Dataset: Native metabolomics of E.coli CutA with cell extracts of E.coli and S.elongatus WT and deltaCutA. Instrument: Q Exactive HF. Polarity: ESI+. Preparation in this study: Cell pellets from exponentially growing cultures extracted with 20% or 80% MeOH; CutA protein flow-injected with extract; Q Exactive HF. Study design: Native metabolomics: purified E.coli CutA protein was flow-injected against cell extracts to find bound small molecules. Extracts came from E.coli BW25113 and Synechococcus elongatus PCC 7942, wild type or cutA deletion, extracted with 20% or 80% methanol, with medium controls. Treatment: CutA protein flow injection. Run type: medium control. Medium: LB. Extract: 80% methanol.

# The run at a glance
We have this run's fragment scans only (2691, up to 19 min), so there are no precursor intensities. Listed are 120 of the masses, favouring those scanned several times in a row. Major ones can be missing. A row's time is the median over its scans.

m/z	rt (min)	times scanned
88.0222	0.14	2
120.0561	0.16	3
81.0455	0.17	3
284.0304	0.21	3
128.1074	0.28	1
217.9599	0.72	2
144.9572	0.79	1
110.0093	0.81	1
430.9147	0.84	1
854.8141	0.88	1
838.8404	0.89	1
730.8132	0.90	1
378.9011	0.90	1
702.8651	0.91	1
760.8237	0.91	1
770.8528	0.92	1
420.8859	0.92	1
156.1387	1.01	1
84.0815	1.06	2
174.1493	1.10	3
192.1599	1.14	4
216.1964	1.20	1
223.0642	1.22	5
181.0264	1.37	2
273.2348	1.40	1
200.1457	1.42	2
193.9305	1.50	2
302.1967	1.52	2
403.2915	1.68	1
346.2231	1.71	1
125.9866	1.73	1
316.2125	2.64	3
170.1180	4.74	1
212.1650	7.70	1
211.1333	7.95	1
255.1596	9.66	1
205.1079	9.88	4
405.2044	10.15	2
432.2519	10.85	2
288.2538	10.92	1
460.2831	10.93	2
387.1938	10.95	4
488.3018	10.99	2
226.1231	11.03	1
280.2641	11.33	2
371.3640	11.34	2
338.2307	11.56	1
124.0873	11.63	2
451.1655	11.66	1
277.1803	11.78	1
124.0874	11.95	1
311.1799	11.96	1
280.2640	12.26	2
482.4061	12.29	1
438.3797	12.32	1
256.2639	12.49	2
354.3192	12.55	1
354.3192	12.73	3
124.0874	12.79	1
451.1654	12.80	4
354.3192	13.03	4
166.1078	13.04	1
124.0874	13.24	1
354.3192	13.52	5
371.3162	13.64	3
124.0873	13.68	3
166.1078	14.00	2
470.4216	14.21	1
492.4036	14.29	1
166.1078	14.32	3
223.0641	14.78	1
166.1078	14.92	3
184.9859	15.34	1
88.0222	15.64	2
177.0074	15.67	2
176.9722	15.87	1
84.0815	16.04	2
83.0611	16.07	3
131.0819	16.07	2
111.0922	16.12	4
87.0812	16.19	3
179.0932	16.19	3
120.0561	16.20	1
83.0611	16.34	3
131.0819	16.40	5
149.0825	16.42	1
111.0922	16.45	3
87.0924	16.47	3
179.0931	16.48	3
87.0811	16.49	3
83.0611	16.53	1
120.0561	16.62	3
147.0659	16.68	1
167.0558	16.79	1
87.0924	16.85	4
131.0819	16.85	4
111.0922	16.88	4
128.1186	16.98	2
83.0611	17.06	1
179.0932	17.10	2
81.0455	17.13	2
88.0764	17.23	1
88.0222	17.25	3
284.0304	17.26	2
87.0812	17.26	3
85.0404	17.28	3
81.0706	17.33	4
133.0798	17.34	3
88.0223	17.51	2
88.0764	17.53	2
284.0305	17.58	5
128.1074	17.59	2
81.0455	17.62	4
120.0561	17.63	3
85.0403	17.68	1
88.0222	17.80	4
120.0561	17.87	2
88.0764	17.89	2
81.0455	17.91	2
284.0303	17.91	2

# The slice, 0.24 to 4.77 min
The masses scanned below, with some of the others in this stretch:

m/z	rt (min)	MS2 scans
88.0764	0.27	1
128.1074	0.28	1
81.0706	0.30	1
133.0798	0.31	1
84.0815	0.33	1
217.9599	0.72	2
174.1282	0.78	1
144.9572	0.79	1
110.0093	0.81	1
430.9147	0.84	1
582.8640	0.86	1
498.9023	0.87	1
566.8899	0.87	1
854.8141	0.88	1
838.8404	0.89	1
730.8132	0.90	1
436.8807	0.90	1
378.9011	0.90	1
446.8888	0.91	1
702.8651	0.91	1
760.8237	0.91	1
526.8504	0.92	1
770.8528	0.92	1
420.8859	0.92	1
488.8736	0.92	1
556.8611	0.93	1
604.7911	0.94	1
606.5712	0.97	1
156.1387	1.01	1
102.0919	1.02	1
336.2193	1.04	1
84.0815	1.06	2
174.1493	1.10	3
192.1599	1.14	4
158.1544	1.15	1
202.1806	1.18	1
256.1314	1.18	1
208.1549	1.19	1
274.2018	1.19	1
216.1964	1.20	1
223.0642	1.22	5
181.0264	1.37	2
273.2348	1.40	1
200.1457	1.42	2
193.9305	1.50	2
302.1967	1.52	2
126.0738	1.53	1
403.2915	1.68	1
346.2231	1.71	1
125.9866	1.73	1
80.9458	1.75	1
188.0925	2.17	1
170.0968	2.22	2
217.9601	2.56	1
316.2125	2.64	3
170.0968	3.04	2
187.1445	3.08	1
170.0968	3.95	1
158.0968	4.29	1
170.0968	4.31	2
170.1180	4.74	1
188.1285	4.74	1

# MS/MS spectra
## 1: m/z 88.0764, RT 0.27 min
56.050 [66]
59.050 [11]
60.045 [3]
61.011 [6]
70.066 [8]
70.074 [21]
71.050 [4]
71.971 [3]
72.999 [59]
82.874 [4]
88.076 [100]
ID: C4H10NO+; most likely C4H9NO as [M+H]+. No structure assigned. Confidence 0.77.
Peak formulas, by exact mass: 88.076: C4H10NO+ (precursor) | 71.050: C4H7O+ | 70.066: C4H8N+ | 60.045: C2H6NO+ | 59.050: C3H7O+ | 56.050: C3H6N+

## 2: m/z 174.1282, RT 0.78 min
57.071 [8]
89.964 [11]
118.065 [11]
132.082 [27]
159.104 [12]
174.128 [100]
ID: C12H16N+; most likely C12H15N as [M+H]+. No structure assigned. Confidence 0.96.
Peak formulas, by exact mass: 174.128: C12H16N+ (precursor) | 159.104: C11H13N+• | 132.082: C9H10N+ | 118.065: C8H8N+ | 57.071: C4H9+
Structure candidates for C12H15N [M+H]+, most likely first: 2,2,4-Trimethyl-1,2-dihydroquinoline, CC1=CC(C)(C)Nc2ccccc21 0.48 | not listed 0.52

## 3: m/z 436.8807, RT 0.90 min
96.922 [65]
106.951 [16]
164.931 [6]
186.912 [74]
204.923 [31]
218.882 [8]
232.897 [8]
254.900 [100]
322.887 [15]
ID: Reads as inorganic or metal-containing ion. Confidence 0.80.

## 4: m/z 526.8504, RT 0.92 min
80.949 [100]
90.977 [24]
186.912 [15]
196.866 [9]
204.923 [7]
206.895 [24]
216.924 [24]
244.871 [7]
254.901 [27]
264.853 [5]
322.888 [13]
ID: Reads as inorganic or metal-containing ion. Confidence 0.80.

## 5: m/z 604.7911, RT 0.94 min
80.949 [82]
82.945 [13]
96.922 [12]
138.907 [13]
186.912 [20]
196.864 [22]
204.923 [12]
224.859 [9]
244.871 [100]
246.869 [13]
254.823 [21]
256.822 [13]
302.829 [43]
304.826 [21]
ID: Reads as inorganic or metal-containing ion. Confidence 0.65.

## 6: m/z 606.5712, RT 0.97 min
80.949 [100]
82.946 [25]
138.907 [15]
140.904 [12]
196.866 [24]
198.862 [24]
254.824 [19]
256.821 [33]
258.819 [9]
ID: Reads as inorganic or metal-containing ion. Confidence 0.80.

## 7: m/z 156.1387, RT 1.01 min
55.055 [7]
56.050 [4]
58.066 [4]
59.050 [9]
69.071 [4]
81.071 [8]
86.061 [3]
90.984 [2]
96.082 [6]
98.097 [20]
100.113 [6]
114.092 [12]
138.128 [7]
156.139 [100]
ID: Composition C9H18NO+; not identified further. Possibly formed in the source. Confidence 0.99.
Peak formulas, by exact mass: 156.139: C9H18NO+ (precursor) | 138.128: C9H16N+ | 114.092: C6H12NO+ | 100.113: C6H14N+ | 98.097: C6H12N+ | 96.082: C6H10N+ | 86.061: C4H8NO+ | 81.071: C6H9+ | 69.071: C5H9+ | 59.050: C3H7O+ | 58.066: C3H8N+ | 56.050: C3H6N+ | 55.055: C4H7+

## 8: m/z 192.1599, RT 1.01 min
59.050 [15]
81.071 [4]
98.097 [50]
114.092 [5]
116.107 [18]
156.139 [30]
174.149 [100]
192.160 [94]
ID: Level 2: Triisopropanolamine | C9H21NO3 | [M+H]+ | CC(O)CN(CC(C)O)CC(C)O.
Peak formulas, by exact mass: 192.160: C9H22NO3+ (precursor) | 174.149: C9H20NO2+ | 156.139: C9H18NO+ | 116.107: C6H14NO+ | 114.092: C6H12NO+ | 98.097: C6H12N+ | 81.071: C6H9+ | 59.050: C3H7O+

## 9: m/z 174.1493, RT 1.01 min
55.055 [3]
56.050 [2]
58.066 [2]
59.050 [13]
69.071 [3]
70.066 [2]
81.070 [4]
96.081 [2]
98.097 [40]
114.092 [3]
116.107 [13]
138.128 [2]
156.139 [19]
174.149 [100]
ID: Comes out with scan 8, and together they fit one molecule, C9H21NO3, as [M+H]+ there and [M+H-H2O]+ here. That would make the ion C9H20NO2+.
Peak formulas, by exact mass: 174.149: C9H20NO2+ (precursor) | 156.139: C9H18NO+ | 138.128: C9H16N+ | 116.107: C6H14NO+ | 114.092: C6H12NO+ | 98.097: C6H12N+ | 96.081: C6H10N+ | 81.070: C6H9+ | 70.066: C4H8N+ | 69.071: C5H9+ | 59.050: C3H7O+ | 58.066: C3H8N+ | 56.050: C3H6N+ | 55.055: C4H7+

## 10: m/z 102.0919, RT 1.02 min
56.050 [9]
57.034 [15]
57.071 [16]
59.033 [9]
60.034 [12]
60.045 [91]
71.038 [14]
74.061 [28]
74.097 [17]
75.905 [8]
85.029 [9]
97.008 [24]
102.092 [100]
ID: Composition C5H12NO+; not identified further. Confidence 0.94.
Peak formulas, by exact mass: 102.092: C5H12NO+ (precursor) | 74.097: C4H12N+ | 74.061: C3H8NO+ | 60.045: C2H6NO+ | 57.071: C4H9+ | 57.034: C3H5O+ | 56.050: C3H6N+

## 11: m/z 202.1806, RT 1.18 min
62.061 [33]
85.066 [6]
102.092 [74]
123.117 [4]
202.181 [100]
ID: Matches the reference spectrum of 4-Hydroxy-1-(2-hydroxyethyl)-2,2,6,6-tetramethylpiperidine. Formula C11H23NO2, ion [M+H]+, structure C1C(O)CC(C)(C)N(CCO)C1(C)C.
Peak formulas, by exact mass: 202.181: C11H24NO2+ (precursor) | 123.117: C9H15+ | 102.092: C5H12NO+ | 85.066: C5H9O+ | 62.061: C2H8NO+

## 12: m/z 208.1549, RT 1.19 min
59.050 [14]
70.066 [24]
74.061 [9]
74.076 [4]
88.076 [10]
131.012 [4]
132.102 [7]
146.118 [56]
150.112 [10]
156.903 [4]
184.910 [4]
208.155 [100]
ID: Composition C9H22NO4+; not identified further. Confidence 1.00.
Peak formulas, by exact mass: 208.155: C9H22NO4+ (precursor) | 150.112: C6H16NO3+ | 146.118: C7H16NO2+ | 132.102: C6H14NO2+ | 88.076: C4H10NO+ | 74.061: C3H8NO+ | 70.066: C4H8N+ | 59.050: C3H7O+
Structure candidates for C9H22NO4 [M]+, most likely first: tris(2-hydroxyethyl)-(2-hydroxypropyl)azanium, CC(O)C[N+](CCO)(CCO)CCO 0.19 | not listed 0.81

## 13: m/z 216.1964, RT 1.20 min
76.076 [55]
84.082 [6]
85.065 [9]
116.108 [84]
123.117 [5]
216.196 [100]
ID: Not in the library, but it fragments like 4-Hydroxy-1-(2-hydroxyethyl)-2,2,6,6-tetramethylpiperidine (CC1(C)CC(O)CC(C)(C)N1CCO) offset by +14.0157 = +CH2. So [M+H]+ of C12H25NO2. The link is tentative.
Peak formulas, by exact mass: 216.196: C12H26NO2+ (precursor) | 123.117: C9H15+ | 116.108: C6H14NO+ | 85.065: C5H9O+ | 84.082: C5H10N+ | 76.076: C3H10NO+

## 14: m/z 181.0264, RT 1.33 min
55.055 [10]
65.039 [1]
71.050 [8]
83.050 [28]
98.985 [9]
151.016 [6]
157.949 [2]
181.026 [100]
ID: Composition C5H10O5P+; not identified further. Confidence 0.96.
Peak formulas, by exact mass: 181.026: C5H10O5P+ (precursor) | 151.016: C4H8O4P+ | 98.985: H4O4P+ | 83.050: C5H7O+ | 71.050: C4H7O+ | 65.039: C5H5+ | 55.055: C4H7+
Structure candidates for C5H9O5P [M+H]+, most likely first: O=P12OCC(CO)(CO1)CO2 0.31 | O=P1(O)OCC2(COC2)CO1 (in silico) 0.06 | not listed 0.63

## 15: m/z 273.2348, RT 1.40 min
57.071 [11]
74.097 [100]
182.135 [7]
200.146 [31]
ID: Fragments with one fitting formula: 74.097 C4H12N+, 57.071 C4H9+. Formula: undetermined. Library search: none.

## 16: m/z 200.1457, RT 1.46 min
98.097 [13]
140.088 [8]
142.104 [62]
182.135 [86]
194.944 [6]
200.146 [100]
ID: Neutral formula C9H18BNO3 ([M+H]+); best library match Triisopropanolamine borate, SMILES CC1CN2CC(C)OB(O1)OC(C)C2.

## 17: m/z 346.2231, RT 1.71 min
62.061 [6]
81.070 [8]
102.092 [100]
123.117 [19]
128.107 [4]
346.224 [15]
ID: C17H32NO6+; most likely C17H31NO6 as [M+H]+. No structure assigned. Confidence 0.99.
Peak formulas, by exact mass: 346.224: C17H32NO6+ (precursor) | 128.107: C7H14NO+ | 123.117: C9H15+ | 102.092: C5H12NO+ | 81.070: C6H9+ | 62.061: C2H8NO+
Structure candidates for C17H31NO6 [M+H]+, most likely first: CC1(C)CC(OC(=O)CCC(=O)OCCO)CC(C)(C)N1CCO (in silico) 0.16 | CC1(C)CC(OCCOC(=O)CCC(=O)O)CC(C)(C)N1CCO (in silico) 0.05 | not listed 0.79

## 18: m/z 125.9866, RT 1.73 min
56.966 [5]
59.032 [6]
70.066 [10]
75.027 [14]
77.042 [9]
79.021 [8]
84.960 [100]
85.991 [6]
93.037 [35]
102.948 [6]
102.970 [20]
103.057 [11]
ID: Reads as inorganic or metal-containing ion. Confidence 0.80.

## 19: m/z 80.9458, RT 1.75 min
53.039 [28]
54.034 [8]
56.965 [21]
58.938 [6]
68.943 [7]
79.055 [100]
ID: Formula: undetermined. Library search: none.

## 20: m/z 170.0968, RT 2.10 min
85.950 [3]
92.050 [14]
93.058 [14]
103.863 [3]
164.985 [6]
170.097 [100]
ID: Composition C12H12N+; not identified further. Confidence 1.00. Likely class: Benzene and substituted derivatives.
Peak formulas, by exact mass: 170.097: C12H12N+ (precursor) | 93.058: C6H7N+• | 92.050: C6H6N+

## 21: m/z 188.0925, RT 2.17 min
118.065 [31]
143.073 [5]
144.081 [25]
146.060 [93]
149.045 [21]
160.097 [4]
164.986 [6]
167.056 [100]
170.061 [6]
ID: Reads as siloxane background ion. Confidence 0.95.

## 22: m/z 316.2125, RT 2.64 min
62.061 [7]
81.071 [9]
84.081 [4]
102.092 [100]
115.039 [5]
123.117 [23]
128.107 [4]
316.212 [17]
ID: C16H30NO5+; most likely C16H29NO5 as [M+H]+. No structure assigned. Confidence 0.91. Likely class: Fatty Acyls.
Peak formulas, by exact mass: 316.212: C16H30NO5+ (precursor) | 128.107: C7H14NO+ | 123.117: C9H15+ | 115.039: C5H7O3+ | 102.092: C5H12NO+ | 84.081: C5H10N+ | 81.071: C6H9+ | 62.061: C2H8NO+
Structure candidates for C16H29NO5 [M+H]+, most likely first: COC(=O)CCC(=O)OCCN1C(C)(C)CC(O)CC1(C)C 0.11 | CC1(C)CC(OC(=O)CCCC(=O)O)CC(C)(C)N1CCO (in silico) 0.03 | COC(=O)CCC(=O)OC1CC(C)(C)N(CCO)C(C)(C)C1 (in silico) 0.03 | not listed 0.83

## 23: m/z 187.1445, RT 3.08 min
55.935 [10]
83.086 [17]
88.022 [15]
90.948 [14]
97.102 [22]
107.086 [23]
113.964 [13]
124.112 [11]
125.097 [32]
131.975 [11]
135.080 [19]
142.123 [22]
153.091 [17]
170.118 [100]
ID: C9H19N2O2+; most likely C9H18N2O2 as [M+H]+. No structure assigned. Confidence 0.88.
Peak formulas, by exact mass: 170.118: C9H16NO2+ | 142.123: C8H16NO+ | 125.097: C8H13O+ | 124.112: C8H14N+ | 107.086: C8H11+ | 97.102: C7H13+ | 83.086: C6H11+
Structure candidates for C9H18N2O2 [M+H]+, most likely first: nonanediamide, NC(=O)CCCCCCCC(N)=O 0.48 | not listed 0.52

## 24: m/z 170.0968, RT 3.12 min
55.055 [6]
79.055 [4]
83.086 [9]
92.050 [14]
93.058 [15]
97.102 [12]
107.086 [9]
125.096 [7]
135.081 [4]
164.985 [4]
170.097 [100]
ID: Composition C12H12N+; not identified further.

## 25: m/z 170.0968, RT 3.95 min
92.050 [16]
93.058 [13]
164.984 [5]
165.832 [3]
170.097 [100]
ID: Composition C12H12N+; not identified further. Confidence 1.00. Likely class: Benzene and substituted derivatives.
Peak formulas, by exact mass: 170.097: C12H12N+ (precursor) | 93.058: C6H7N+• | 92.050: C6H6N+

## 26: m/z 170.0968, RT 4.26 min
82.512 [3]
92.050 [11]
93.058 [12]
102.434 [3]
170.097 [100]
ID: Composition C12H12N+; not identified further. Confidence 1.00.
Peak formulas, by exact mass: 170.097: C12H12N+ (precursor) | 93.058: C6H7N+• | 92.050: C6H6N+

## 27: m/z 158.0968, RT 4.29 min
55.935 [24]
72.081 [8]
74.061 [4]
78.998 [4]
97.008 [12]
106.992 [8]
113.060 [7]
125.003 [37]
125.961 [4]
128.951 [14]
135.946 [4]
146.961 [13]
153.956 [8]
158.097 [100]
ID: Formula: undetermined. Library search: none.

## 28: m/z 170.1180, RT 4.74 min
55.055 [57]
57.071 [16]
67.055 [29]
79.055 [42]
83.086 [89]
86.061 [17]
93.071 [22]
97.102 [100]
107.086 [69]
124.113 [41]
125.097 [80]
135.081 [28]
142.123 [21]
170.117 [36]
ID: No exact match. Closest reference: Azelaic acid, O=C(O)CCCCCCCC(=O)O ([M+H-H2O]+ 171.1016), shifted by -0.9840 (+HN -O). Ion formula C9H16NO2+. The link is tentative.
Peak formulas, by exact mass: 170.117: C9H16NO2+ (precursor) | 135.081: C9H11O+ | 125.097: C8H13O+ | 124.113: C8H14N+ | 107.086: C8H11+ | 97.102: C7H13+ | 93.071: C7H9+ | 86.061: C4H8NO+ | 83.086: C6H11+ | 79.055: C6H7+ | 67.055: C5H7+ | 55.055: C4H7+

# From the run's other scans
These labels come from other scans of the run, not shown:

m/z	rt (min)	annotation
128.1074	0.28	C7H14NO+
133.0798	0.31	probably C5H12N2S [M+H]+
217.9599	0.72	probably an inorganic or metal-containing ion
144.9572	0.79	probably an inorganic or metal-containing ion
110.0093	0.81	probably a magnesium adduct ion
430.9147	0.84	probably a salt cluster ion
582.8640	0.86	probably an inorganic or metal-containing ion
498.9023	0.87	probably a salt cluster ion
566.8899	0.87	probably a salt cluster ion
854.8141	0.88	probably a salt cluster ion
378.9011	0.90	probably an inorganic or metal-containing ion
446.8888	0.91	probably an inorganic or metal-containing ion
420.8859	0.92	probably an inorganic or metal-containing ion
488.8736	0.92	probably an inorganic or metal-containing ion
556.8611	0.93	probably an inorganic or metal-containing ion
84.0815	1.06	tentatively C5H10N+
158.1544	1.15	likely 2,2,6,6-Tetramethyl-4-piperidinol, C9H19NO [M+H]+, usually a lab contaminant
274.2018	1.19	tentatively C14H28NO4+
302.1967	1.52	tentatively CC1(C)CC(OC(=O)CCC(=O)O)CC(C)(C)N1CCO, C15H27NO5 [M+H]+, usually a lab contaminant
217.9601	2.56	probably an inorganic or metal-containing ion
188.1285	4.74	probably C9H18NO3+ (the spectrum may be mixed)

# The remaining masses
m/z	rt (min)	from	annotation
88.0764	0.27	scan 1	probably C4H9NO [M+H]+
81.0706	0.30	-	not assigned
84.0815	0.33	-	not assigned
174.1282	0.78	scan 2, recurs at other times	probably C12H15N [M+H]+ (perhaps background, or a peak's tail)
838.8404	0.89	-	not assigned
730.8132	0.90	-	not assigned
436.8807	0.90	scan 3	probably an inorganic or metal-containing ion
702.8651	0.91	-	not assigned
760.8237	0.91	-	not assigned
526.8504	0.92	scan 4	probably an inorganic or metal-containing ion
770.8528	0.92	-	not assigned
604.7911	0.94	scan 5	probably an inorganic or metal-containing ion
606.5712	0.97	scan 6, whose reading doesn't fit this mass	not assigned
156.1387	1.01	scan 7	C9H18NO+
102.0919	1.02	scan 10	C5H12NO+
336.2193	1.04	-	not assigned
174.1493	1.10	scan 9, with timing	probably [M+H-H2O]+ of the molecule that gives 192.1599 (putatively Triisopropanolamine), usually a lab contaminant
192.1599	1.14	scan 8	putatively Triisopropanolamine, C9H21NO3 [M+H]+, usually a lab contaminant
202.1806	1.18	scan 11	putatively 4-Hydroxy-1-(2-hydroxyethyl)-2,2,6,6-tetramethylpiperidine, C11H23NO2 [M+H]+, usually a lab contaminant
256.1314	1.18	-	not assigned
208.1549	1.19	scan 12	C9H22NO4+
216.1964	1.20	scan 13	probably C12H25NO2 [M+H]+
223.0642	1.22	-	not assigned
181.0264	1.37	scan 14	C5H10O5P+
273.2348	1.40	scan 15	not assigned
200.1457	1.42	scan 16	putatively Triisopropanolamine borate, C9H18BNO3 [M+H]+, usually a lab contaminant
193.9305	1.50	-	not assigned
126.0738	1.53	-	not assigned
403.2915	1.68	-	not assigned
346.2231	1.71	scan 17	probably C17H31NO6 [M+H]+
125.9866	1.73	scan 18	probably an inorganic or metal-containing ion
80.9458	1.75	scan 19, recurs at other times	not assigned (perhaps background, or a peak's tail)
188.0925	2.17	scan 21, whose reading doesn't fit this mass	not assigned
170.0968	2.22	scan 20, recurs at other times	C12H12N+ (perhaps background, or a peak's tail)
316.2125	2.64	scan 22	probably C16H29NO5 [M+H]+
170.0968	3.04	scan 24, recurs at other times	probably C12H12N+ (perhaps background, or a peak's tail)
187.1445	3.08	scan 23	probably C9H18N2O2 [M+H]+
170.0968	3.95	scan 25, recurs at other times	C12H12N+ (perhaps background, or a peak's tail)
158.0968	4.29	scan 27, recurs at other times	not assigned (perhaps background, or a peak's tail)
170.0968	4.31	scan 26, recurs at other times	C12H12N+ (perhaps background, or a peak's tail)
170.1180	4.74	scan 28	C9H16NO2+

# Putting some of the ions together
- At 1.14 min, 2 masses probably come from one molecule, putatively Triisopropanolamine (C9H21NO3), usually a lab contaminant: 192.1599 [M+H]+ and 174.1493 [M+H-H2O]+.